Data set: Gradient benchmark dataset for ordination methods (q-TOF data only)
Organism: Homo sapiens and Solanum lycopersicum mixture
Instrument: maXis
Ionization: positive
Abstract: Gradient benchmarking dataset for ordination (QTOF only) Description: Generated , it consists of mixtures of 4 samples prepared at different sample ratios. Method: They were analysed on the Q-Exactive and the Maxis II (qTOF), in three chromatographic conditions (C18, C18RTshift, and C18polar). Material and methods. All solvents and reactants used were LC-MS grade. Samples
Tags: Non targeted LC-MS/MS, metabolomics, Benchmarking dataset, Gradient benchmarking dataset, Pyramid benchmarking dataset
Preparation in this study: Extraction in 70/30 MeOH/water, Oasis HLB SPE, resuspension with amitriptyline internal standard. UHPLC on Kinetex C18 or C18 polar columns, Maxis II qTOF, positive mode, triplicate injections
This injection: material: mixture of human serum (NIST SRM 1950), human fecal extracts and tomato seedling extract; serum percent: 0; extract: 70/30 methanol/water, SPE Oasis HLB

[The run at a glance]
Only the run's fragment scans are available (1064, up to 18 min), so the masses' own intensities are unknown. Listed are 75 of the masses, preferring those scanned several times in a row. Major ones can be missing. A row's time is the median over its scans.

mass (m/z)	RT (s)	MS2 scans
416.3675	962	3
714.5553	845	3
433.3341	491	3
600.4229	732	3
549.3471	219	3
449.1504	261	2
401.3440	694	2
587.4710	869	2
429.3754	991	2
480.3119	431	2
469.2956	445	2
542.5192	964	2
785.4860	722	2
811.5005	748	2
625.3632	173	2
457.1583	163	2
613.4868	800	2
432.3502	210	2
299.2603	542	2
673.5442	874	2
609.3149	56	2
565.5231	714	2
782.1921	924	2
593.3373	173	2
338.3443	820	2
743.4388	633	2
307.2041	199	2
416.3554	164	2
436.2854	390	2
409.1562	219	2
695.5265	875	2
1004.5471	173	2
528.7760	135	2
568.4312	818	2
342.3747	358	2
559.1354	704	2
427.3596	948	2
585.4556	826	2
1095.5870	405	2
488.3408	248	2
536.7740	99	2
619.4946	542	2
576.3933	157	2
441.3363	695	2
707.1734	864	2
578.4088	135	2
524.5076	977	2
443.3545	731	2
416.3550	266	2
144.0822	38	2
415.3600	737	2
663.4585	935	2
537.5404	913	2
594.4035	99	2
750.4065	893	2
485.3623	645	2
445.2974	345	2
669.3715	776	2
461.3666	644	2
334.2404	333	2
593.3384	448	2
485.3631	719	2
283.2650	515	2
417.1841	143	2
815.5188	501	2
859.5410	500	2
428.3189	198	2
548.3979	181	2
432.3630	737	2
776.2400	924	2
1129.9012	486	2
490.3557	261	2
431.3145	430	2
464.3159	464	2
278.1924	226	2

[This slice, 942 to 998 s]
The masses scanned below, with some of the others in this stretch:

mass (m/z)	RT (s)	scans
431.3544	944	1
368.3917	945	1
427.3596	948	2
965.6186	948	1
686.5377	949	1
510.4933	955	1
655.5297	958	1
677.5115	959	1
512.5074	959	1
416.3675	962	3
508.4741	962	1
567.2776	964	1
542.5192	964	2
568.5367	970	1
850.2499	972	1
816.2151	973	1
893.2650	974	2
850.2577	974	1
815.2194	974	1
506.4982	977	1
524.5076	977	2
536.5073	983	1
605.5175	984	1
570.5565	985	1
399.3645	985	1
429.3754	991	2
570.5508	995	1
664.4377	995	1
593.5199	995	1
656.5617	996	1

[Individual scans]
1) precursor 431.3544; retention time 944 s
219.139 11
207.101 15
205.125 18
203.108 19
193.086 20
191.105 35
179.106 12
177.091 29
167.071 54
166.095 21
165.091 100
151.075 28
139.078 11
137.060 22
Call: Tentative composition C28H47O3+. A better scan would help confirm this.
Fragment ions: m/z 137.060 C8H9O2+; m/z 151.075 C9H11O2+; m/z 165.091 C10H13O2+; m/z 167.071 C9H11O3+; m/z 177.091 C11H13O2+; m/z 179.106 C11H15O2+; m/z 193.086 C11H13O3+; m/z 207.101 C12H15O3+

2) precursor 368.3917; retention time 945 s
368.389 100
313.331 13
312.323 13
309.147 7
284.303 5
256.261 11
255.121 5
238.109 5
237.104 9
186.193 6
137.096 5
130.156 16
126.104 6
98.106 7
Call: Tentative composition C24H50NO+. A better scan would help confirm this.

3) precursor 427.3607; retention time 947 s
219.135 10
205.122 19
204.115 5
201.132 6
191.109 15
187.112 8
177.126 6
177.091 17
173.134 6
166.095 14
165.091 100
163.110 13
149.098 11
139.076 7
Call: Ion C29H47O2+, likely [M+H]+ of C29H46O2; structure open. A better scan would help confirm this.
Fragment ions: m/z 139.076 C8H11O2+; m/z 165.091 C10H13O2+; m/z 177.091 C11H13O2+; m/z 187.112 C13H15O+; m/z 205.122 C13H17O2+

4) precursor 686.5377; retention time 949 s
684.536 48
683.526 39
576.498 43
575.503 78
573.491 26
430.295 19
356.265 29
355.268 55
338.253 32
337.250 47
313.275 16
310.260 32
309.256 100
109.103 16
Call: Tentative composition C42H72NO6+. A better scan would help confirm this.

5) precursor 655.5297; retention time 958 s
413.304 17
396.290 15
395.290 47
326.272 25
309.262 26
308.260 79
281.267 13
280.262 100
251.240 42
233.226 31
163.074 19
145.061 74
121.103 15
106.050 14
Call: Composition C37H71N2O7+; not identified further. A better scan would help confirm this.
Fragment ions: m/z 106.050 C3H8NO3+; m/z 145.061 C5H9N2O3+; m/z 233.226 C17H29+; m/z 308.260 C19H34NO2+; m/z 326.272 C22H34N2+•; m/z 395.290 C22H39N2O4+

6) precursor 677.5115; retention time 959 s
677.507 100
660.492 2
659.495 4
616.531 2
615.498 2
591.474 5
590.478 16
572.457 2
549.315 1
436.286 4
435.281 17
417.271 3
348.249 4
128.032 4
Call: Ion C37H70N2NaO7+, likely [M+Na]+ of C37H70N2O7; structure open. Class: Carboxylic acids and derivatives.
Structure candidates for C37H70N2O7 [M+Na]+, most likely first: CC(C)CCCCCCCCCCCC(=O)OC(CCCCCCCCCCCC(C)C)CC(=O)NCC(=O)NC(CO)C(=O)O, p=48%; NAGlySer 15:0/17:0, CCCCCCCCCCCCCCC(=O)OC(CCCCCCCC)CCCCCCCC(=O)NCC(=O)NC(CO)C(=O)O, p=7%; CCCC(C)CCCCCCCCCC(CC(=O)NCC(=O)NC(CO)C(=O)O)OC(=O)CCCCCCCCCCCC(C)C, p=5%; something else, p=40%
Fragment ions: m/z 128.032 C3H7NNaO3+; m/z 572.457 C35H60N2O4+•; m/z 659.495 C37H68N2NaO6+; m/z 677.507 C37H70N2NaO7+ precursor

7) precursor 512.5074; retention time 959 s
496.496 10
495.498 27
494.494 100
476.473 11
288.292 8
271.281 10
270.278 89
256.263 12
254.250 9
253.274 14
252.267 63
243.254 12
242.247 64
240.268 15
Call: Tentative composition C32H66NO3+. This spectrum alone may not be enough to confirm it.

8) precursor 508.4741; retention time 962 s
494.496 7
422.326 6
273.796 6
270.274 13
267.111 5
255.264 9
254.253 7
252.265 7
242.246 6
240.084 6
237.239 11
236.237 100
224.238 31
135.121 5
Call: A weak lead: Cer 32:2;O2, C32H61NO3, [M+H]+. A better scan would help confirm this.
Fragment ions: m/z 224.238 C15H30N+; m/z 236.237 C16H30N+

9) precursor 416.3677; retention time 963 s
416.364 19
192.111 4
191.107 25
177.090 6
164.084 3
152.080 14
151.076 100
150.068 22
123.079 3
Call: Tentative formulas, best first: C24H51NO2P+ 0.10.

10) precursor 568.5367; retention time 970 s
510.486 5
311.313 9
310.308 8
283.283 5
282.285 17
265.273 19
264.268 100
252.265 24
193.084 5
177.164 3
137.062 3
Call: Tentative composition C35H70NO4+. A better scan would help confirm this.

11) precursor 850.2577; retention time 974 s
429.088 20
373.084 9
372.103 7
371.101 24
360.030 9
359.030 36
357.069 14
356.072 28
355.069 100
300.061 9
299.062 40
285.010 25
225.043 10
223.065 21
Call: Reads as siloxane background ion.

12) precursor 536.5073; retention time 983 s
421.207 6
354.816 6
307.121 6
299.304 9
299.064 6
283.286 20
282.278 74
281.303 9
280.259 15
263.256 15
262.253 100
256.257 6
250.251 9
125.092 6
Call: Ion C34H66NO3+, likely [M+H]+ of C34H65NO3; structure open. A better scan would help confirm this.
Fragment ions: m/z 262.253 C18H32N+

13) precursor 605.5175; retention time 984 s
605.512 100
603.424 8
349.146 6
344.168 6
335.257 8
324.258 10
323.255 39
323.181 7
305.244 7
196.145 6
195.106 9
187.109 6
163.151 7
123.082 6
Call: Tentative composition C36H70NaO5+. Another ion of the same compound would help confirm this.

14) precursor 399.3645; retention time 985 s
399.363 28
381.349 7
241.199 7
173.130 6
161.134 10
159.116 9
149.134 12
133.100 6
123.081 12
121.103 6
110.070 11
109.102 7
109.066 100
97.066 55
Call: Composition C28H47O+; not identified further. A better scan would help confirm this.

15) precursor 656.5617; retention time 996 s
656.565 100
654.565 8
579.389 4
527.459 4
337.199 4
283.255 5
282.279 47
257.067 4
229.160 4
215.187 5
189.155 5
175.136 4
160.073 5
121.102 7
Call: Low-mass fragments fit 121.102 C9H13+.

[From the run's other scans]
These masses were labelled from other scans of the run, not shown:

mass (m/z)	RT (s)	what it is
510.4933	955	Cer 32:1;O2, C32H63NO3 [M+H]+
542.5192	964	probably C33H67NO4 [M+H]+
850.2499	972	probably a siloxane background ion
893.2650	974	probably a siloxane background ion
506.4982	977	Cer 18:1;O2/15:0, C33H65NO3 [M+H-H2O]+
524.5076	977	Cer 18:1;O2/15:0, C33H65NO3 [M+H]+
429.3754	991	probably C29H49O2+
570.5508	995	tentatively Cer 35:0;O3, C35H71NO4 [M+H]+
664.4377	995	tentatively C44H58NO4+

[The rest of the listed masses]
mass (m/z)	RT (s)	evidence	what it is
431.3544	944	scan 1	tentatively C28H47O3+
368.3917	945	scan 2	tentatively C24H50NO+
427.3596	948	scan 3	probably C29H46O2 [M+H]+
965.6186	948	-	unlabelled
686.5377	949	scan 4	tentatively C42H72NO6+
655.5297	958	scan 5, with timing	probably [M+H]+ of the molecule that gives 677.5115 (C37H70N2O7)
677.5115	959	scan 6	probably C37H70N2O7 [M+Na]+
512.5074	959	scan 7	tentatively C32H66NO3+
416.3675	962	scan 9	unlabelled
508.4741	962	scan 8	tentatively Cer 32:2;O2, C32H61NO3 [M+H]+
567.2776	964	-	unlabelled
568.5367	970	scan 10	tentatively C35H70NO4+
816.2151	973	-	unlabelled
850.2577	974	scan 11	probably a siloxane background ion
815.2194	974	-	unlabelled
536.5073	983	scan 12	probably C34H65NO3 [M+H]+
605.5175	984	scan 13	tentatively C36H70NaO5+
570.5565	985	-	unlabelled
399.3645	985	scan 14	probably C28H47O+
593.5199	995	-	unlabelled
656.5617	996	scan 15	unlabelled

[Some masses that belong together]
- At 959 s, 2 masses probably come from one molecule, C37H70N2O7: 677.5115 [M+Na]+ and 655.5297 [M+H]+.